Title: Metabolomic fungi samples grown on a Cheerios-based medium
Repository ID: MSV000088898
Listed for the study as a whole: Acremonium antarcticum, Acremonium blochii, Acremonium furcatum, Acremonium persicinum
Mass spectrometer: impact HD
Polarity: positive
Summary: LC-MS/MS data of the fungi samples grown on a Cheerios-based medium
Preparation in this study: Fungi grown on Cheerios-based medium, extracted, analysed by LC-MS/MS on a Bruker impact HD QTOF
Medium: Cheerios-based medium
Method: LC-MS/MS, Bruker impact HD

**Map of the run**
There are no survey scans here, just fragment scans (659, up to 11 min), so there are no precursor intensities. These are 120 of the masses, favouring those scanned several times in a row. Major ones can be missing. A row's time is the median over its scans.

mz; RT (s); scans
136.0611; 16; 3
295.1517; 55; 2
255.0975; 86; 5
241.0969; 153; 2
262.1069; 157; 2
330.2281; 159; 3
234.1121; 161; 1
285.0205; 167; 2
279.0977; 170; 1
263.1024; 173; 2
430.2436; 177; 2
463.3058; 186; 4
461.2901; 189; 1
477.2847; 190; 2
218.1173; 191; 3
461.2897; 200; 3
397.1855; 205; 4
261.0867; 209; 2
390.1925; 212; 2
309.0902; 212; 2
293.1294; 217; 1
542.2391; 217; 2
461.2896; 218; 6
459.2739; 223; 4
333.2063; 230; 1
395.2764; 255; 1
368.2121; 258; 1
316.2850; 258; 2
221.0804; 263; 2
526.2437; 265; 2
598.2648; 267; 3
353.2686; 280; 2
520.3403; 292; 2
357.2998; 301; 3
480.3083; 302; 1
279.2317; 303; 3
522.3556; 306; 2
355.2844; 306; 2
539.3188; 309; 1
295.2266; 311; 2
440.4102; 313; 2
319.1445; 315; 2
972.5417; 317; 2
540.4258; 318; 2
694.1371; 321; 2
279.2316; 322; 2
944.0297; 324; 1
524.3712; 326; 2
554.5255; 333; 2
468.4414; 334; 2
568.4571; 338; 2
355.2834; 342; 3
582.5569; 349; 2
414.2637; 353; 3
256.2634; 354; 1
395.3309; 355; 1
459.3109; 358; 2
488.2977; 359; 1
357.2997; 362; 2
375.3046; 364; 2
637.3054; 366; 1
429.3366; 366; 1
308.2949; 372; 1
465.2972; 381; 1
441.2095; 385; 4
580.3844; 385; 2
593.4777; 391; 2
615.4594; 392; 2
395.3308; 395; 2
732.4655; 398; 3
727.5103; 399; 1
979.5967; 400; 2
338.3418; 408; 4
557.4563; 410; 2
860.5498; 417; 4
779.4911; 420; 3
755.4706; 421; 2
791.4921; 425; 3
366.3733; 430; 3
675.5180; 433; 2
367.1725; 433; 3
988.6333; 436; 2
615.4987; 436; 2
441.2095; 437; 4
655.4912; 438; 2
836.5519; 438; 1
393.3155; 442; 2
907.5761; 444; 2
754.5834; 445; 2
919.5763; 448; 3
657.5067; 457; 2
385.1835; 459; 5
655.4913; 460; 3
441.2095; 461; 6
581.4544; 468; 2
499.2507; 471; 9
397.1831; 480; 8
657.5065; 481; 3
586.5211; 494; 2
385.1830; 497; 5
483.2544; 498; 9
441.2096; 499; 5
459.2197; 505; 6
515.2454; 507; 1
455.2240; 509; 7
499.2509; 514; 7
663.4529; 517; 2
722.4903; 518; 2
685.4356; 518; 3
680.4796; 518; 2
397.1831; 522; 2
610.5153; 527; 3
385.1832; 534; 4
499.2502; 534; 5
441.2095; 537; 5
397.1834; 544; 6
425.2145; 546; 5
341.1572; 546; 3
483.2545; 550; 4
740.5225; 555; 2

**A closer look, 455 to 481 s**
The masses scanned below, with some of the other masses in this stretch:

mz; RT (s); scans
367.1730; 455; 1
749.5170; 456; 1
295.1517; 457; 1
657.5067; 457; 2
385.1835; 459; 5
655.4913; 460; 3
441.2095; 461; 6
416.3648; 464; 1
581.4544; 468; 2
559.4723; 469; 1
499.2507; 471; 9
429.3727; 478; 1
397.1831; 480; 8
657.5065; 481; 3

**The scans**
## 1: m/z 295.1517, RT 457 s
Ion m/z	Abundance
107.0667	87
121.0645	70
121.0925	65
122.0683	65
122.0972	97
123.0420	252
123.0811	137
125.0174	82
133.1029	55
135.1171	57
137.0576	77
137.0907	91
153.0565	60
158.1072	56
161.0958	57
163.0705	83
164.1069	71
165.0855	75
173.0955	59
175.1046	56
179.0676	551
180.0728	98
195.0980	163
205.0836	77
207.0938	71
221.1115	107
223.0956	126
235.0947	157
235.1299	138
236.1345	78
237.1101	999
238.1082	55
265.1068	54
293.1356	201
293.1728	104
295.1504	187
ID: Losses from the precursor: C2H4O2 to 235.1299. Fragments with one fitting formula: 164.1069 C10H14NO+.

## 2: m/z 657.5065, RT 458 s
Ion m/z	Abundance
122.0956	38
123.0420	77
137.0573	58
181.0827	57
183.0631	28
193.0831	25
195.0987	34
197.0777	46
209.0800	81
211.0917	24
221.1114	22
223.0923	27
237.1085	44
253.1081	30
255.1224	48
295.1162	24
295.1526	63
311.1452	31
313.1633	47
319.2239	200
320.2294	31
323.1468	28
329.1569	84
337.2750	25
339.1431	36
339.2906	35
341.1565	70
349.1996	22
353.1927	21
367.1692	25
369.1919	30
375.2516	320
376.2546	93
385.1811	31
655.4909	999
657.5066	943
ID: The ion is C39H70NaO6+.

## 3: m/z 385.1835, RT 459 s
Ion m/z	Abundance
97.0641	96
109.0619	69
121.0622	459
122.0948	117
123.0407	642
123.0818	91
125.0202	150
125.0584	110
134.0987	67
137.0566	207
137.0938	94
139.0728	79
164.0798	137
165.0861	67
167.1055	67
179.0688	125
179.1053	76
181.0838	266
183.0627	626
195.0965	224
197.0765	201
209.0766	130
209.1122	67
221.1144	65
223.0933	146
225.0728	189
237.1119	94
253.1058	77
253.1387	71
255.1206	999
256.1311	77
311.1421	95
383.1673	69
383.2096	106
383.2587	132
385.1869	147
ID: Best ion formula, uncertain: C17H30NaO8+. Another ion of the same compound would help confirm this. (p = 0.52).
Peaks:
m/z 255.1206 C13H19O5+
m/z 225.0728 C9H14NaO5+ (loss of C8H16O3)
m/z 223.0933 C10H16NaO4+ (loss of C7H14O4)
m/z 221.1144 C11H18NaO3+ (loss of C6H12O5)
m/z 209.0766 C9H14NaO4+ (loss of C8H16O4)
m/z 183.0627 C7H12NaO4+
m/z 179.1053 C11H15O2+
m/z 179.0688 C10H11O3+
m/z 167.1055 C10H15O2+
m/z 139.0728 C6H12NaO2+
m/z 137.0938 C7H14NaO+
m/z 137.0566 C6H10NaO2+
m/z 125.0584 C7H9O2+
m/z 125.0202 C4H6NaO3+
m/z 121.0622 C6H10NaO+
m/z 109.0619 C5H10NaO+
m/z 97.0641 C6H9O+

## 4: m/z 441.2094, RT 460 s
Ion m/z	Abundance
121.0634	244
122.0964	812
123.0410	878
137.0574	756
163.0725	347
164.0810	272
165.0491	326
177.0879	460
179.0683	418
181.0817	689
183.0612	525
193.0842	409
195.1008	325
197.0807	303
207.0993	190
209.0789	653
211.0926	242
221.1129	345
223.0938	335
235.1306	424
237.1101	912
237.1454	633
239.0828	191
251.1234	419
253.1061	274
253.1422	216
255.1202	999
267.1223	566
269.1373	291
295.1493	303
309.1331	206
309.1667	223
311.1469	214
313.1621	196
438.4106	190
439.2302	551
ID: Likely formula C20H34O9 ([M+Na]+, ion C20H34NaO9+). A better scan would help confirm this. (p = 0.81).
Peaks:
m/z 311.1469 C16H23O6+
m/z 309.1667 C15H26NaO5+ (loss of C5H8O4)
m/z 295.1493 C14H24NaO5+ (loss of C6H10O4)
m/z 269.1373 C14H21O5+ (loss of C6H13NaO4)
m/z 267.1223 C14H19O5+
m/z 255.1202 C11H20NaO5+ (loss of C9H14O4)
m/z 253.1422 C14H21O4+ (loss of C6H13NaO5)
m/z 253.1061 C13H17O5+
m/z 251.1234 C12H20NaO4+ (loss of C8H14O5)
m/z 237.1454 C12H22NaO3+
m/z 237.1101 C13H17O4+
m/z 223.0938 C10H16NaO4+
m/z 221.1129 C11H18NaO3+
m/z 211.0926 C9H16NaO4+
m/z 197.0807 C10H13O4+
m/z 195.1008 C11H15O3+
m/z 193.0842 C11H13O3+
m/z 183.0612 C7H12NaO4+
m/z 177.0879 C9H14NaO2+
m/z 163.0725 C8H12NaO2+
m/z 137.0574 C6H10NaO2+
m/z 121.0634 C8H9O+

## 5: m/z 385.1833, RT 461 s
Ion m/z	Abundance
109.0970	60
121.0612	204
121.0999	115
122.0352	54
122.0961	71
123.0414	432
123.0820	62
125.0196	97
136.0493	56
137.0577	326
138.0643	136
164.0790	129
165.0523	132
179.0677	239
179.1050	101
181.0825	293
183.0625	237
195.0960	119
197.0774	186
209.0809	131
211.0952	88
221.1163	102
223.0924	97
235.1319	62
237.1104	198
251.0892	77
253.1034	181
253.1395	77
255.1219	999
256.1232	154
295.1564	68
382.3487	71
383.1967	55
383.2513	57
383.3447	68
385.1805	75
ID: Best ion formula, uncertain: C17H30NaO8+. (p = 0.60).
Peaks:
m/z 385.1805 C17H30NaO8+ (precursor)
m/z 255.1219 C13H19O5+
m/z 253.1395 C12H22NaO4+ (loss of C5H8O4)
m/z 253.1034 C11H18NaO5+ (loss of C6H12O3)
m/z 235.1319 C14H19O3+
m/z 223.0924 C10H16NaO4+ (loss of C7H14O4)
m/z 211.0952 C11H15O4+
m/z 209.0809 C11H13O4+
m/z 197.0774 C8H14NaO4+ (loss of C9H16O4)
m/z 183.0625 C7H12NaO4+
m/z 181.0825 C8H14NaO3+
m/z 179.1050 C11H15O2+
m/z 179.0677 C8H12NaO3+
m/z 165.0523 C7H10NaO3+
m/z 125.0196 C4H6NaO3+
m/z 121.0999 C9H13+
m/z 121.0612 C6H10NaO+

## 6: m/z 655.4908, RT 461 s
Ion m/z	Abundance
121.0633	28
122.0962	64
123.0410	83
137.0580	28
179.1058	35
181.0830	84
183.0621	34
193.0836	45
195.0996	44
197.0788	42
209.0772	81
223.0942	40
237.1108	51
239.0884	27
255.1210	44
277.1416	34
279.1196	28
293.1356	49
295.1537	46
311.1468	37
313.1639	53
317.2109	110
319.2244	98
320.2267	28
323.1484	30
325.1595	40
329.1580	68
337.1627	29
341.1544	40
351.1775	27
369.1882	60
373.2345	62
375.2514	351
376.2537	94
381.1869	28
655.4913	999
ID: Fragments with one fitting formula: 122.0962 C8H12N+.

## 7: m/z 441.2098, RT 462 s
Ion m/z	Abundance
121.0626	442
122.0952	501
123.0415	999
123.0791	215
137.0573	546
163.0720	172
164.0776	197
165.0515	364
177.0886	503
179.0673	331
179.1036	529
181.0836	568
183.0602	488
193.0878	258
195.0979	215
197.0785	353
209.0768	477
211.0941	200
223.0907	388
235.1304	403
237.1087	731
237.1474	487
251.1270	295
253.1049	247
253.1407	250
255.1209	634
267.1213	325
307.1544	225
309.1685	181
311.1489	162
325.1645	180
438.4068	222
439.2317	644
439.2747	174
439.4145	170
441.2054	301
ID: Likely formula C20H34O9 ([M+Na]+, ion C20H34NaO9+). A better scan would help confirm this. (p = 0.81).
Peaks:
m/z 441.2054 C20H34NaO9+ (precursor)
m/z 325.1645 C17H25O6+
m/z 311.1489 C16H23O6+
m/z 309.1685 C17H25O5+
m/z 267.1213 C14H19O5+
m/z 255.1209 C13H19O5+ (loss of C7H15NaO4)
m/z 253.1407 C12H22NaO4+ (loss of C8H12O5)
m/z 253.1049 C13H17O5+
m/z 251.1270 C14H19O4+
m/z 237.1474 C14H21O3+
m/z 237.1087 C11H18NaO4+
m/z 235.1304 C12H20NaO3+
m/z 211.0941 C9H16NaO4+
m/z 209.0768 C9H14NaO4+
m/z 197.0785 C8H14NaO4+
m/z 195.0979 C9H16NaO3+
m/z 181.0836 C8H14NaO3+
m/z 179.1036 C9H16NaO2+
m/z 179.0673 C8H12NaO3+
m/z 177.0886 C9H14NaO2+
m/z 165.0515 C7H10NaO3+
m/z 163.0720 C8H12NaO2+
m/z 137.0573 C6H10NaO2+
m/z 121.0626 C6H10NaO+

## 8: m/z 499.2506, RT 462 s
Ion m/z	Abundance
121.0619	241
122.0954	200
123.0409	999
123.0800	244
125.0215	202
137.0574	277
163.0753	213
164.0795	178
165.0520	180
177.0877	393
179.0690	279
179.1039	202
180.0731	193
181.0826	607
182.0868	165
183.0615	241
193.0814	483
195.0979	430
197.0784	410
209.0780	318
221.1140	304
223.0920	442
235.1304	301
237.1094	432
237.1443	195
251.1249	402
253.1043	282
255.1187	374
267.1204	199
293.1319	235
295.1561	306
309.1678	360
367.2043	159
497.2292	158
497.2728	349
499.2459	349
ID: Fragments with one fitting formula: 122.0954 C8H12N+.

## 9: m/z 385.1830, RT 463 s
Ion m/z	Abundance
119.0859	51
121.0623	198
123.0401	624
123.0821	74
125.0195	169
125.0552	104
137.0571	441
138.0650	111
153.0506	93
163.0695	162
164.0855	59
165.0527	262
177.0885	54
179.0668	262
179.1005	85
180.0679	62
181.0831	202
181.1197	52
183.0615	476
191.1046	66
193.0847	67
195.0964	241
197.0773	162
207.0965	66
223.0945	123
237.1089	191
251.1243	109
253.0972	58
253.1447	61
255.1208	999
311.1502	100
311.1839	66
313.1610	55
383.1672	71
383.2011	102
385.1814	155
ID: Best ion formula, uncertain: C17H30NaO8+. (p = 0.60).
Peaks:
m/z 385.1814 C17H30NaO8+ (precursor)
m/z 313.1610 C14H26NaO6+ (loss of C3H4O2)
m/z 311.1839 C17H27O5+
m/z 255.1208 C13H19O5+
m/z 251.1243 C12H20NaO4+ (loss of C5H10O4)
m/z 237.1089 C11H18NaO4+ (loss of C6H12O4)
m/z 197.0773 C8H14NaO4+ (loss of C9H16O4)
m/z 193.0847 C11H13O3+
m/z 183.0615 C7H12NaO4+
m/z 181.1197 C9H18NaO2+
m/z 181.0831 C8H14NaO3+
m/z 179.0668 C8H12NaO3+
m/z 177.0885 C9H14NaO2+
m/z 137.0571 C6H10NaO2+
m/z 125.0195 C4H6NaO3+
m/z 121.0623 C6H10NaO+
m/z 119.0859 C9H11+

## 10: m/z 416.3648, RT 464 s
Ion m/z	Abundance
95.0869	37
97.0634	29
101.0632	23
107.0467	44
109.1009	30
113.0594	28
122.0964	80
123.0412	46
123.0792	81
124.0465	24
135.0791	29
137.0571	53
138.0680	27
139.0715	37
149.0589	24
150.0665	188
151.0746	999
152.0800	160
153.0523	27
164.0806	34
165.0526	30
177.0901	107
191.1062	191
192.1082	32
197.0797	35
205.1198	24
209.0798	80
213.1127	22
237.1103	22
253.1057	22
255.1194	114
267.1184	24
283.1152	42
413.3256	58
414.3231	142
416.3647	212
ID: Fragments with one fitting formula: 122.0964 C8H12N+. Candidate ion formulas, none certain: C24H51NO2P+, score 0.17.

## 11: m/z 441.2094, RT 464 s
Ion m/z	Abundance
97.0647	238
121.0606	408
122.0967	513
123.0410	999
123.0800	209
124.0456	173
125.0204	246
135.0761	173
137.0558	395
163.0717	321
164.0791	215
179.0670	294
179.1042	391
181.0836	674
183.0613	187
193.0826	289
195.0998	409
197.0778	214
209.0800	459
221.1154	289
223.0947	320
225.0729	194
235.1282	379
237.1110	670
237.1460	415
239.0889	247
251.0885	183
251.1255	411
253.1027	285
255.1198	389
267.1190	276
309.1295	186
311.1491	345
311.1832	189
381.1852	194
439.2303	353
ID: Likely formula C20H34O9 ([M+Na]+, ion C20H34NaO9+). A better scan would help confirm this. (p = 0.81).
Peaks:
m/z 381.1852 C18H30NaO7+ (loss of C2H4O2)
m/z 311.1832 C17H27O5+ (loss of C3H7NaO4)
m/z 309.1295 C14H22NaO6+ (loss of C6H12O3)
m/z 267.1190 C12H20NaO5+ (loss of C8H14O4)
m/z 255.1198 C11H20NaO5+ (loss of C9H14O4)
m/z 253.1027 C11H18NaO5+ (loss of C9H16O4)
m/z 251.0885 C11H16NaO5+ (loss of C9H18O4)
m/z 239.0889 C10H16NaO5+
m/z 237.1460 C12H22NaO3+
m/z 237.1110 C13H17O4+
m/z 225.0729 C9H14NaO5+
m/z 223.0947 C12H15O4+
m/z 221.1154 C13H17O3+
m/z 209.0800 C11H13O4+
m/z 197.0778 C8H14NaO4+
m/z 195.0998 C11H15O3+
m/z 193.0826 C9H14NaO3+
m/z 183.0613 C7H12NaO4+
m/z 181.0836 C8H14NaO3+
m/z 179.1042 C9H16NaO2+
m/z 179.0670 C8H12NaO3+
m/z 163.0717 C8H12NaO2+
m/z 137.0558 C6H10NaO2+
m/z 125.0204 C4H6NaO3+
m/z 97.0647 C6H9O+

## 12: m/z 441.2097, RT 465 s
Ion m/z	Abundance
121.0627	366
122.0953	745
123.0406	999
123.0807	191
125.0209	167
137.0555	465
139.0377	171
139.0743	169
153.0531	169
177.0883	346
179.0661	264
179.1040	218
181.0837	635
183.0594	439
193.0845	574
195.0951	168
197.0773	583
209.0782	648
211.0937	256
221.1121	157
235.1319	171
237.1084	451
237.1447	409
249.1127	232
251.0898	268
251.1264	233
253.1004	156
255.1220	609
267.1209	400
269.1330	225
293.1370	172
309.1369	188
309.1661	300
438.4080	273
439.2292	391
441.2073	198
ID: Likely formula C20H34O9 ([M+Na]+, ion C20H34NaO9+). A better scan would help confirm this. (p = 0.81).
Peaks:
m/z 441.2073 C20H34NaO9+ (precursor)
m/z 309.1661 C15H26NaO5+ (loss of C5H8O4)
m/z 267.1209 C14H19O5+
m/z 255.1220 C13H19O5+ (loss of C7H15NaO4)
m/z 251.1264 C14H19O4+
m/z 237.1447 C12H22NaO3+
m/z 237.1084 C11H18NaO4+
m/z 235.1319 C14H19O3+
m/z 211.0937 C9H16NaO4+
m/z 209.0782 C9H14NaO4+
m/z 197.0773 C8H14NaO4+
m/z 193.0845 C11H13O3+
m/z 181.0837 C8H14NaO3+
m/z 179.1040 C9H16NaO2+
m/z 177.0883 C9H14NaO2+
m/z 153.0531 C8H9O3+
m/z 139.0743 C8H11O2+
m/z 139.0377 C7H7O3+
m/z 125.0209 C4H6NaO3+
m/z 121.0627 C6H10NaO+

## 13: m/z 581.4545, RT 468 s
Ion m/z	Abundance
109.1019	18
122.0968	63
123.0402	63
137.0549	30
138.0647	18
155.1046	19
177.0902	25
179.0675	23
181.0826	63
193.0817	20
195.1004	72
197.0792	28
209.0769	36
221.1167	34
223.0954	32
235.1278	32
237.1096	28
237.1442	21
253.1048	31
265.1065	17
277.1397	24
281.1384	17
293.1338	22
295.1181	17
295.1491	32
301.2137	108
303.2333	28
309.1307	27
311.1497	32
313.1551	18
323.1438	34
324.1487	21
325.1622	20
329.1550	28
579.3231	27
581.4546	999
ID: Best ion formula, uncertain: C36H62NaO4+. Another ion of the same compound would help confirm this.

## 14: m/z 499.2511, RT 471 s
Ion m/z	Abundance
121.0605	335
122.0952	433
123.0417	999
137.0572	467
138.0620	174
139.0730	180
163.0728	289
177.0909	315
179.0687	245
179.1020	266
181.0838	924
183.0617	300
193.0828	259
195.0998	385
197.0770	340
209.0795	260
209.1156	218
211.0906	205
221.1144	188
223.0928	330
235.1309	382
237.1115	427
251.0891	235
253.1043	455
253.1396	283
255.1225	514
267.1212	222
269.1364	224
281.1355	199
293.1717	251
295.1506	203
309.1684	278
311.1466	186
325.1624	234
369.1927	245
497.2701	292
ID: Fragments with one fitting formula: 122.0952 C8H12N+.

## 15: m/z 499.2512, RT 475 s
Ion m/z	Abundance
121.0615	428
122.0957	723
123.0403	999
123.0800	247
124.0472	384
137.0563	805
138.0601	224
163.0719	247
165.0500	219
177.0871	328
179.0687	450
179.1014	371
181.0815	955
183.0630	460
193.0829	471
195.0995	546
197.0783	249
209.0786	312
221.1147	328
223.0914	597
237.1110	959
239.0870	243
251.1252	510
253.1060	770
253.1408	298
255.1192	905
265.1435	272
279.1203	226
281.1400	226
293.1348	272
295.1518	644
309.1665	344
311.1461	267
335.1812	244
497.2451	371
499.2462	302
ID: Fragments with one fitting formula: 122.0957 C8H12N+.

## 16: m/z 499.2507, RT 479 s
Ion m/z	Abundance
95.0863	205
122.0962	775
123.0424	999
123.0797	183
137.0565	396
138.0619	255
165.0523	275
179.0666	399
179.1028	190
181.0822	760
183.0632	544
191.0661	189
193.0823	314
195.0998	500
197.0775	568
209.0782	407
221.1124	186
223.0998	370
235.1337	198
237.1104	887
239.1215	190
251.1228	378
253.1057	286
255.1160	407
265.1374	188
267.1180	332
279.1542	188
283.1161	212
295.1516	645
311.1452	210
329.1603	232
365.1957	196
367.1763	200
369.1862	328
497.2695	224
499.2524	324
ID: Fragments with one fitting formula: 122.0962 C8H12N+.

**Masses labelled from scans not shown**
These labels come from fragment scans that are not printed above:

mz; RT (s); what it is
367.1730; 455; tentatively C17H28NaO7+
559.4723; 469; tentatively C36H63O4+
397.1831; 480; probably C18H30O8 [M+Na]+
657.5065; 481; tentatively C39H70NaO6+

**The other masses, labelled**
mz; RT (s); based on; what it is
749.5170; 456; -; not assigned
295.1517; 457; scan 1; not assigned
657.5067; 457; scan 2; probably C39H70NaO6+
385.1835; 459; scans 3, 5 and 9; tentatively C17H30NaO8+
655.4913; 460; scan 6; not assigned
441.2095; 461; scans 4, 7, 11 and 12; probably C20H34O9 [M+Na]+
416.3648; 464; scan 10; not assigned
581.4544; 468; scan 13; tentatively C36H62NaO4+
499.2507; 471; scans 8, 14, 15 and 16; not assigned
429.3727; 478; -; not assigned